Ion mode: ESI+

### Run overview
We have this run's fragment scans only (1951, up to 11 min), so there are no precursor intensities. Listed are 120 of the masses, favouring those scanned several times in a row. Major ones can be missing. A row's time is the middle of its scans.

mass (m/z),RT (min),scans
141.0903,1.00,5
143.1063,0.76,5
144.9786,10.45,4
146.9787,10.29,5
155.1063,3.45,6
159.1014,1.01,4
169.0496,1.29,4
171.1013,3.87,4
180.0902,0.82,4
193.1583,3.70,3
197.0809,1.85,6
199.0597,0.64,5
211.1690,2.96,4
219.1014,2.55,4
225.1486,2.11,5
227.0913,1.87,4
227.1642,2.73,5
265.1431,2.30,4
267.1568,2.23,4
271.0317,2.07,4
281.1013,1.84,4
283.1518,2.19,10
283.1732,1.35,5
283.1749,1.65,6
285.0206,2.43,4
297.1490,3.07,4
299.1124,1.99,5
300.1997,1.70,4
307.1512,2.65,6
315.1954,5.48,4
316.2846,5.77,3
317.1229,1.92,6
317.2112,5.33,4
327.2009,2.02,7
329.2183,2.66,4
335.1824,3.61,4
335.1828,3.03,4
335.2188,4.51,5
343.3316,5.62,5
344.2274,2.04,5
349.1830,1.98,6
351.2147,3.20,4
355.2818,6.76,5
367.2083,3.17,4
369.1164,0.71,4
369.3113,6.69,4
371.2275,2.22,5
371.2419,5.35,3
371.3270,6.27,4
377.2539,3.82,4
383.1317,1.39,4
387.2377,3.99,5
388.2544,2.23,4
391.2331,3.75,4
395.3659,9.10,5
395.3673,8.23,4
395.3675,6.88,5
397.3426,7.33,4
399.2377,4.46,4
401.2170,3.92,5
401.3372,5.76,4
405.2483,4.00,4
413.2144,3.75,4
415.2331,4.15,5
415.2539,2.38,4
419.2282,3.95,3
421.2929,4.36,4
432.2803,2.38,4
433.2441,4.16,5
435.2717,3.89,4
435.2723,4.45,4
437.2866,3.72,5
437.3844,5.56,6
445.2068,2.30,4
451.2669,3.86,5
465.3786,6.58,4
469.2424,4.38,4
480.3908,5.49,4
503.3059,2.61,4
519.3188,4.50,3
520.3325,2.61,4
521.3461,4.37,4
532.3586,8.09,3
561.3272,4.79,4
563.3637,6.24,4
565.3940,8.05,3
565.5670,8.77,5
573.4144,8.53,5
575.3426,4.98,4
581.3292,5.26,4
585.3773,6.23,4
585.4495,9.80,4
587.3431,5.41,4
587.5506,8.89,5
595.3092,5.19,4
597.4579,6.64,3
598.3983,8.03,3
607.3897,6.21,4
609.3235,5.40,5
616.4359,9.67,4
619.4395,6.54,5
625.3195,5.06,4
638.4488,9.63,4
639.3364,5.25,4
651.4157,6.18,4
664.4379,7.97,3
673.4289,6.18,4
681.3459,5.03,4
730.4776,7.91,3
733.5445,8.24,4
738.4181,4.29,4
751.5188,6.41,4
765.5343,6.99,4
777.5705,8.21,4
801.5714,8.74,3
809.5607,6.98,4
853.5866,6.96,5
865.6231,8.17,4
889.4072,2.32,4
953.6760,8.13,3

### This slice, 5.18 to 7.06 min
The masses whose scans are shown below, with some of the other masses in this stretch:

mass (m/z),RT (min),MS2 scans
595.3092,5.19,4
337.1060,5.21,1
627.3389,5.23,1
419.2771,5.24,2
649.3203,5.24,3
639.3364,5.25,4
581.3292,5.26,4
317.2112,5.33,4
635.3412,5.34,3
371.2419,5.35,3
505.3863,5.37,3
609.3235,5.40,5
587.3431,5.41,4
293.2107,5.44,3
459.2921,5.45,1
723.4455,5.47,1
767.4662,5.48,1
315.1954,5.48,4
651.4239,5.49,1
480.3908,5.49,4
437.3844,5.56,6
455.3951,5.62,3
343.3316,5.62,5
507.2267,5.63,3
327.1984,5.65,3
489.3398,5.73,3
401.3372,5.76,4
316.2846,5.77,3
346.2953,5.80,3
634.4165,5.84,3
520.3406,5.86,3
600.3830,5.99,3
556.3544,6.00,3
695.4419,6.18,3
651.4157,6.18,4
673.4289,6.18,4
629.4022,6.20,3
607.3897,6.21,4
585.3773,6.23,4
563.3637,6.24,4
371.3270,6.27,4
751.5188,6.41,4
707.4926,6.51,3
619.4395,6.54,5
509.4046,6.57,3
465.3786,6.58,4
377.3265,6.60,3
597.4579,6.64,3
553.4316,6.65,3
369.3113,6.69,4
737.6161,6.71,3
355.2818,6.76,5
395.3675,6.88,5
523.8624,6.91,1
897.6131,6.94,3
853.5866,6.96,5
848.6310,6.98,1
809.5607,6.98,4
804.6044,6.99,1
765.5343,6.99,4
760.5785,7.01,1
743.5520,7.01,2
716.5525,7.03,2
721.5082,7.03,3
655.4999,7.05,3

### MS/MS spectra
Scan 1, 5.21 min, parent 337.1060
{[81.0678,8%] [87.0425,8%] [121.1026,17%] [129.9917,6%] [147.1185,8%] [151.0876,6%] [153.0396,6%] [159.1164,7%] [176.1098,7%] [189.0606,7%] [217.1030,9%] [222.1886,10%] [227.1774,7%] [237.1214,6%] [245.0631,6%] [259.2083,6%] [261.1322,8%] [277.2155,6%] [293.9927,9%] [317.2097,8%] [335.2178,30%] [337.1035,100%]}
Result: Best ion formula, uncertain: C18H18NaO5+. This scan alone may not settle the call.

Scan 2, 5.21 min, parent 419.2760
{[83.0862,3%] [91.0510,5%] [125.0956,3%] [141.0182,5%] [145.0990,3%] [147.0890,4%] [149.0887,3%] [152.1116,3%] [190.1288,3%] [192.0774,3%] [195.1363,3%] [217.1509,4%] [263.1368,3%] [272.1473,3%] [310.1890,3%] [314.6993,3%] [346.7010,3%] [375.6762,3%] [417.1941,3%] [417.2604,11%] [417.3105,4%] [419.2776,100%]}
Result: By mass alone: 141.0182 C6H5O4+, 125.0956 C8H13O+.

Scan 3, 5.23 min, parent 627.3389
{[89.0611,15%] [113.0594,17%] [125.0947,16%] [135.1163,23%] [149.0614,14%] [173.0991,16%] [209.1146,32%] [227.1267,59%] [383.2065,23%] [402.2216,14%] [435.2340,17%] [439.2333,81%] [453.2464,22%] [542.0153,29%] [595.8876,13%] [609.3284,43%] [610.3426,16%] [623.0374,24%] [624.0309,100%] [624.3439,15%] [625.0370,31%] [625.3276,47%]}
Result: Mass differences fit H2O to 609.3284. By mass alone: 135.1163 C10H15+, 113.0594 C6H9O2+.

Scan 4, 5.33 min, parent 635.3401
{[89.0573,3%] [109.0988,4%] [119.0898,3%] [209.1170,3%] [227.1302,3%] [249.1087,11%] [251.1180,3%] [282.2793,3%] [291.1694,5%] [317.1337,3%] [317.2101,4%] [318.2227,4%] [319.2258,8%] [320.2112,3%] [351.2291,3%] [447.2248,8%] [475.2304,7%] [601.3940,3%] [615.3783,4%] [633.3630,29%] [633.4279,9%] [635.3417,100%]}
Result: Unknown.

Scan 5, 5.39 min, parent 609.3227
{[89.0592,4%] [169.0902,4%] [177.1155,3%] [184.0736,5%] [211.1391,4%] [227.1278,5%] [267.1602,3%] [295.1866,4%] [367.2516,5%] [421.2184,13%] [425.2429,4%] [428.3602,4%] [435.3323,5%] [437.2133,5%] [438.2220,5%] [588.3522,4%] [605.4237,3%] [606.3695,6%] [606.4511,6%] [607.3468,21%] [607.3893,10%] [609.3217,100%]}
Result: Best ion formula, uncertain: C30H50NaO11+. Another ion of the same compound would help confirm this.

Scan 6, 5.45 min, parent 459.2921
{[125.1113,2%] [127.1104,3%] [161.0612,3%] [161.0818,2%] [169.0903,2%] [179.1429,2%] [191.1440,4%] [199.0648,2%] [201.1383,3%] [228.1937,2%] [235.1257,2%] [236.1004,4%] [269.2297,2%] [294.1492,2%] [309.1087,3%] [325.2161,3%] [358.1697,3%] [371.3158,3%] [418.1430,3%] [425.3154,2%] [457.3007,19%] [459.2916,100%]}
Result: By mass alone: 161.0818 C8H9N4+.

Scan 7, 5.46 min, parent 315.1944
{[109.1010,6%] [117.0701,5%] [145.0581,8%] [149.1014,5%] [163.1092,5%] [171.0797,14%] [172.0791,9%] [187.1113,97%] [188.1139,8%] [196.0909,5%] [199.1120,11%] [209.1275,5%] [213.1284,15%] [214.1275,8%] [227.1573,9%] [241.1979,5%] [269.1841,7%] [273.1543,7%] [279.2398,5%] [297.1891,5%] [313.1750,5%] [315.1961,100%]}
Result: Tentatively CC(C)c1ccc2c(c1)C(=O)CC1C(C)(C(=O)O)CCCC21C or a related isomer (C20H26O3, [M+H]+). (p = 0.58).
Assigned peaks: 109.1010: C8H13+; 117.0701: C9H9+ loss of C11H18O3; 171.0797: C12H11O+ loss of C8H16O2; 187.1113: C13H15O+ loss of C7H12O2; 199.1120: C14H15O+ loss of C6H12O2; 315.1961: precursor
Chance of each structure for C20H26O3 [M+H]+: CC(C)c1ccc2c(c1)C(=O)CC1C(C)(C(=O)O)CCCC21C, p=0.43; CC(C)c1ccc2c(c1)C(=O)C(O)C1C(C)(C=O)CCCC21C, p=0.03; none of these, p=0.54

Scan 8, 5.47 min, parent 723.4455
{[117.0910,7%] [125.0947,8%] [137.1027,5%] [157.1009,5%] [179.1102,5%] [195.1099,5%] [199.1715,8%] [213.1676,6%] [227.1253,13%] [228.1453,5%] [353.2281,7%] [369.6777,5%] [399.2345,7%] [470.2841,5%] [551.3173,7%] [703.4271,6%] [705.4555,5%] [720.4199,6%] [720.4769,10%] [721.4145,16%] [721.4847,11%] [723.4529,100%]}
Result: By mass alone: 157.1009 C12H13+, 117.0910 C6H13O2+.

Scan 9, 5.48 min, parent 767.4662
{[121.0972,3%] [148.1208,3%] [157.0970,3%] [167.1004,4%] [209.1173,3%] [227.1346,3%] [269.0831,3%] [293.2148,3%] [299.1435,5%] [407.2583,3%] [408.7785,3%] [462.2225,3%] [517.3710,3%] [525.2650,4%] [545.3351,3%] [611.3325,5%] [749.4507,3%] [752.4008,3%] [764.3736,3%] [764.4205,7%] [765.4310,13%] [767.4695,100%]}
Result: By mass alone: 157.0970 C7H13N2O2+, 121.0972 C4H13N2O2+.

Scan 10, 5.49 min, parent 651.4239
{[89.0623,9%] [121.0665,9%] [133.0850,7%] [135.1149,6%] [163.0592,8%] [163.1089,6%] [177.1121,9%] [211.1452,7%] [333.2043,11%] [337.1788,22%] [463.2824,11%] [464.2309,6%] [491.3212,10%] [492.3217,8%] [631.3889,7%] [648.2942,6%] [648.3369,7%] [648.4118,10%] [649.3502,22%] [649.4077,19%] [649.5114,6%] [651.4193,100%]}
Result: No confident match or formula.

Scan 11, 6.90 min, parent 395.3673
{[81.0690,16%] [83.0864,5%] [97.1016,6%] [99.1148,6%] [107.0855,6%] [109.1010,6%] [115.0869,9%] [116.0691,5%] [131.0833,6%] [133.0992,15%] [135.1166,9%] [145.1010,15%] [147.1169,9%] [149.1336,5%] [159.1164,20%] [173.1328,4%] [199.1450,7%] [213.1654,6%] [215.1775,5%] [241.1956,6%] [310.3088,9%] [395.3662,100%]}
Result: The ion is C29H47+. This scan alone may not settle the call.

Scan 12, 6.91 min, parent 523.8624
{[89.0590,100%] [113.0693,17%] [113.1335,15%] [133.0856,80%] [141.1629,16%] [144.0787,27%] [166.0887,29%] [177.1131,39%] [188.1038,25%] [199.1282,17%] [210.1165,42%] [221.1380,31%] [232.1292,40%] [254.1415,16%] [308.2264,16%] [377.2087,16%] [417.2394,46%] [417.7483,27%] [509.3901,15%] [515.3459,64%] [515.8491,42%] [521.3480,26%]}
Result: By mass alone: 141.1629 C10H21+, 133.0856 C6H13O3+, 89.0590 C4H9O2+.

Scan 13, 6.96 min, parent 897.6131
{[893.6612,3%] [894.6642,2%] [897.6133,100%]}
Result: Best ion formula, uncertain: C44H90NaO16+. Another ion of the same compound would help confirm this.

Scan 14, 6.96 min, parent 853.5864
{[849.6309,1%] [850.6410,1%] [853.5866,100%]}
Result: Best ion formula, uncertain: C42H86NaO15+. Another ion of the same compound would help confirm this.

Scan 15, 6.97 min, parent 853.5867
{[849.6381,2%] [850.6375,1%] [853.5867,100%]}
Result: Best ion formula, uncertain: C42H86NaO15+. Another ion of the same compound would help confirm this.

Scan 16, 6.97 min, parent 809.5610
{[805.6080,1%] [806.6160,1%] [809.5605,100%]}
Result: Best ion formula, uncertain: C40H82NaO14+. Another ion of the same compound would help confirm this.

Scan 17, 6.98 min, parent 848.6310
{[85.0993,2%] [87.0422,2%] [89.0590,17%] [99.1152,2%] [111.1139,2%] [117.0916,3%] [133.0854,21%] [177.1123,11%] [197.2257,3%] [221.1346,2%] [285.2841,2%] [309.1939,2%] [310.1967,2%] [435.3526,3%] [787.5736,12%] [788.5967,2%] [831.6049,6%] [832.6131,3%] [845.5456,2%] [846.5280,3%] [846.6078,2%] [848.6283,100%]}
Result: Likely formula C42H86O15 ([M+NH4]+, ion C42H90NO15+). (p = 0.77).
Assigned peaks: 89.0590: C4H9O2+; 117.0916: C6H13O2+; 133.0854: C6H13O3+; 177.1123: C8H17O4+; 197.2257: C14H29+; 787.5736: C40H83O14+ loss of C2H7NO; 831.6049: C42H87O15+ loss of NH3; 848.6283: precursor
Chance of each structure for C42H86O15 [M+NH4]+: CCCCCCCCCCCCCCOCCOCCOCCOCCOCCOCCOCCOCCOCCOCCOCCOCCOCCOCCO, p=0.38; none of these, p=0.62

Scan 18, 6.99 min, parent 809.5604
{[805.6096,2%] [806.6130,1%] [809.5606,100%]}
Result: Best ion formula, uncertain: C40H82NaO14+. Another ion of the same compound would help confirm this.

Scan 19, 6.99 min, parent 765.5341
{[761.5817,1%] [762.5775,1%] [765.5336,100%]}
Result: Best ion formula, uncertain: C38H78NaO13+. Another ion of the same compound would help confirm this.

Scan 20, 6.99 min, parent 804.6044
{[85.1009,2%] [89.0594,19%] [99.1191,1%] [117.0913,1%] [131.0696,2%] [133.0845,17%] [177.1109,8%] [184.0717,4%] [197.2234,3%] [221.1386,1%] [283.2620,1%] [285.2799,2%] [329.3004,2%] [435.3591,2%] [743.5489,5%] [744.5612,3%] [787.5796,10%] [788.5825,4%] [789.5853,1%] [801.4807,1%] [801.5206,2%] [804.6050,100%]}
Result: Likely formula C40H82O14 ([M+NH4]+, ion C40H86NO14+). (p = 0.75).
Assigned peaks: 85.1009: C6H13+; 89.0594: C4H9O2+; 117.0913: C6H13O2+; 131.0696: C6H11O3+; 177.1109: C8H17O4+; 221.1386: C10H21O5+; 283.2620: C18H35O2+; 435.3591: C31H47O+; 743.5489: C38H79O13+ loss of C2H7NO; 804.6050: precursor
Chance of each structure for C40H82O14 [M+NH4]+: CCCCCCCCCCCCCCOCCOCCOCCOCCOCCOCCOCCOCCOCCOCCOCCOCCOCCO, p=0.32; none of these, p=0.68

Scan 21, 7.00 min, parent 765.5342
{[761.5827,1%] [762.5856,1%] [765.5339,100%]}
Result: Best ion formula, uncertain: C38H78NaO13+. Another ion of the same compound would help confirm this.

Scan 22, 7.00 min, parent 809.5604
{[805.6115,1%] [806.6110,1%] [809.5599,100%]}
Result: Appears at about the same time as scan 20, and the two masses fit one molecule, C40H82O14, as [M+NH4]+ there and [M+Na]+ here. So this ion is probably C40H82NaO14+.

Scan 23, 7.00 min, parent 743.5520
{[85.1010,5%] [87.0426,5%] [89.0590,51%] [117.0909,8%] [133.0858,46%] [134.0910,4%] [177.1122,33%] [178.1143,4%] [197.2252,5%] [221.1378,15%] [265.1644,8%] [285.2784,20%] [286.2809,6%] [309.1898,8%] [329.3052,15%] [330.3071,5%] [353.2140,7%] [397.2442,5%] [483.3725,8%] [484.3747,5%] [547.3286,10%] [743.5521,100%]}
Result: Likely formula C38H78O13 ([M+H]+, ion C38H79O13+). (p = 0.81).
Assigned peaks: 85.1010: C6H13+; 89.0590: C4H9O2+; 117.0909: C6H13O2+; 133.0858: C6H13O3+; 177.1122: C8H17O4+; 197.2252: C14H29+; 221.1378: C10H21O5+; 265.1644: C12H25O6+; 285.2784: C18H37O2+; 309.1898: C14H29O7+; 329.3052: C20H41O3+; 547.3286: C24H51O13+ loss of C14H28; 743.5521: precursor
Chance of each structure for C38H78O13 [M+H]+: CCCCCCCCCCCCCCOCCOCCOCCOCCOCCOCCOCCOCCOCCOCCOCCOCCO, p=0.46; none of these, p=0.54

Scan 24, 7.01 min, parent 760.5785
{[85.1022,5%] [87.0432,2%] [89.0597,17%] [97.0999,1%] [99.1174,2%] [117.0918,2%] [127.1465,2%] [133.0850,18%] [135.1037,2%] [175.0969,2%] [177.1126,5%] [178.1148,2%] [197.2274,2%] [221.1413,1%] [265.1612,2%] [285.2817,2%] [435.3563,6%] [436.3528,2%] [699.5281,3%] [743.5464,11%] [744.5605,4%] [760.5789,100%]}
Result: Elutes with scan 23, and the two masses fit one molecule, C38H78O13, as [M+H]+ there and [M+NH4]+ here. So this ion is probably C38H82NO13+.
Assigned peaks: 87.0432: C4H7O2+; 89.0597: C4H9O2+; 99.1174: C7H15+; 133.0850: C6H13O3+; 175.0969: C8H15O4+; 177.1126: C8H17O4+; 743.5464: C38H79O13+ loss of NH3; 760.5789: precursor

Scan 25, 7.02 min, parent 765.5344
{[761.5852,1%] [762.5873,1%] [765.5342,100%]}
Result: Appears at about the same time as scan 23, and the two masses fit one molecule, C38H78O13, as [M+H]+ there and [M+Na]+ here. The ion is then C38H78NaO13+.

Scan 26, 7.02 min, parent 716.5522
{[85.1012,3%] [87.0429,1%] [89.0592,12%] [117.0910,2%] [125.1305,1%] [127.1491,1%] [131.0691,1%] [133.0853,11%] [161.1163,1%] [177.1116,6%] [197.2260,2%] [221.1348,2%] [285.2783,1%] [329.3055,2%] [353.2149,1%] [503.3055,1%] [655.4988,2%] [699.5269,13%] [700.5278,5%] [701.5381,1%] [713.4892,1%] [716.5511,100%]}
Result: Likely formula C36H74O12 ([M+NH4]+, ion C36H78NO12+). (p = 0.94). Likely class: Organooxygen compounds.
Assigned peaks: 85.1012: C6H13+; 87.0429: C4H7O2+; 89.0592: C4H9O2+; 117.0910: C6H13O2+; 131.0691: C6H11O3+; 133.0853: C6H13O3+; 161.1163: C8H17O3+; 177.1116: C8H17O4+; 197.2260: C14H29+; 285.2783: C18H37O2+; 329.3055: C20H41O3+; 353.2149: C16H33O8+; 503.3055: C22H47O12+; 655.4988: C34H71O11+ loss of C2H7NO; 716.5511: precursor
Chance of each structure for C36H74O12 [M+NH4]+: CCCCCCCCCCCCCCOCCOCCOCCOCCOCCOCCOCCOCCOCCOCCOCCO, p=0.45; none of these, p=0.55

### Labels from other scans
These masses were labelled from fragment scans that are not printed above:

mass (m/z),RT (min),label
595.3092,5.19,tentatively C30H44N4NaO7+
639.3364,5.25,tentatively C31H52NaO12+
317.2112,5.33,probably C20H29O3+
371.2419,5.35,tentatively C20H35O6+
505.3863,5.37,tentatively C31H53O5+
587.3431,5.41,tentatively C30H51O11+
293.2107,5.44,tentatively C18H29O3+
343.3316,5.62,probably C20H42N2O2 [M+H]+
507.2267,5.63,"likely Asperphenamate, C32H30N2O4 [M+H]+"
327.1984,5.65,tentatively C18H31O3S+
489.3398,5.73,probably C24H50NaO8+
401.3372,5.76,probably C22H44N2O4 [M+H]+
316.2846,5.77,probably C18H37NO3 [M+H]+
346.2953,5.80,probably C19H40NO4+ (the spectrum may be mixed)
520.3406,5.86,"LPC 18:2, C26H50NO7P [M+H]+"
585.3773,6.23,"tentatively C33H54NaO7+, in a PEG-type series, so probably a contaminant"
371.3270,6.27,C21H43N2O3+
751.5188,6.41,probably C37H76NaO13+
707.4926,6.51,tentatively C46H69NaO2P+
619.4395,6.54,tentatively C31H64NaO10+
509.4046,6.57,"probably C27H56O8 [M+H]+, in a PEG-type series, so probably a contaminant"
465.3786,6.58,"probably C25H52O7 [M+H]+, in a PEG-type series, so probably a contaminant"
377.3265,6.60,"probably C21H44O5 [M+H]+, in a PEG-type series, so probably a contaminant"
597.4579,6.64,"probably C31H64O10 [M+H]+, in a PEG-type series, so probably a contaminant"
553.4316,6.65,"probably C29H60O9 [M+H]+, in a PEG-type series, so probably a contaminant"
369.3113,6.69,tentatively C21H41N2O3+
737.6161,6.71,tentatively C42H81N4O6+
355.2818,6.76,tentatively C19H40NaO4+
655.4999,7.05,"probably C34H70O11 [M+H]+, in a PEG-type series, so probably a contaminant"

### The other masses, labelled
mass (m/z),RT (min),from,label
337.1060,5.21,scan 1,tentatively C18H18NaO5+
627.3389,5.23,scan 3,unknown
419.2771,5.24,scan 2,unknown
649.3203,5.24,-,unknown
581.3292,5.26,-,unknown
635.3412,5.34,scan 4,unknown
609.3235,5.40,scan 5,tentatively C30H50NaO11+
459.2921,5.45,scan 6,unknown
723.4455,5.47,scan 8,unknown
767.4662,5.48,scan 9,unknown
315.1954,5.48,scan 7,"tentatively CC(C)c1ccc2c(c1)C(=O)CC1C(C)(C(=O)O)CCCC21C or an isomer, C20H26O3 [M+H]+"
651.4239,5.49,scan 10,unknown
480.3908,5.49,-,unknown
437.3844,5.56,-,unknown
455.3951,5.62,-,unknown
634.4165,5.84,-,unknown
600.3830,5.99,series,"likely an ethoxylated polymer, one of a series with steps of C2H4O"
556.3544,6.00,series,"likely an ethoxylated polymer, one of a series with steps of C2H4O"
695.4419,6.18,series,"likely an ethoxylated polymer, one of a series with steps of C2H4O"
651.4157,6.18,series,"likely an ethoxylated polymer, one of a series with steps of C2H4O"
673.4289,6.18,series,"likely an ethoxylated polymer, one of a series with steps of C2H4O"
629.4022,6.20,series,"likely an ethoxylated polymer, one of a series with steps of C2H4O"
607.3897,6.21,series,"likely an ethoxylated polymer, one of a series with steps of C2H4O"
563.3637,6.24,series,"likely an ethoxylated polymer, one of a series with steps of C2H4O"
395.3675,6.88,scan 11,probably C29H47+
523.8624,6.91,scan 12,unknown
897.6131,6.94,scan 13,tentatively C44H90NaO16+
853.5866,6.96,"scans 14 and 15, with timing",probably [M+Na]+ of the molecule that gives 848.6310 (C42H86O15)
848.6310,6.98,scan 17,probably C42H86O15 [M+NH4]+
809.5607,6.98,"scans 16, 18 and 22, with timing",probably [M+Na]+ of the molecule that gives 804.6044 (C40H82O14)
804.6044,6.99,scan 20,probably C40H82O14 [M+NH4]+
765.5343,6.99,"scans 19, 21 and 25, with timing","probably [M+Na]+ of the molecule that gives 743.5520 (C38H78O13), in a PEG-type series, so probably a contaminant"
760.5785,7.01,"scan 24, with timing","probably [M+NH4]+ of the molecule that gives 743.5520 (C38H78O13), in a PEG-type series, so probably a contaminant"
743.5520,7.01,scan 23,"probably C38H78O13 [M+H]+, in a PEG-type series, so probably a contaminant"
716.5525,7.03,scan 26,probably C36H74O12 [M+NH4]+
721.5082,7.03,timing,probably [M+Na]+ of the molecule that gives 716.5525 (C36H74O12)

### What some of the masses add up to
- At 6.98 min, 2 masses probably come from one molecule, C42H86O15: 848.6310 [M+NH4]+ and 853.5866 [M+Na]+.
- At 6.99 min, 2 masses probably come from one molecule, C40H82O14: 804.6044 [M+NH4]+ and 809.5607 [M+Na]+.
- At 7.01 min, 3 masses probably come from one molecule, C38H78O13, in a PEG-type series, so probably a contaminant: 743.5520 [M+H]+, 765.5343 [M+Na]+ and 760.5785 [M+NH4]+.
- At 7.03 min, 2 masses probably come from one molecule, C36H74O12: 716.5525 [M+NH4]+ and 721.5082 [M+Na]+.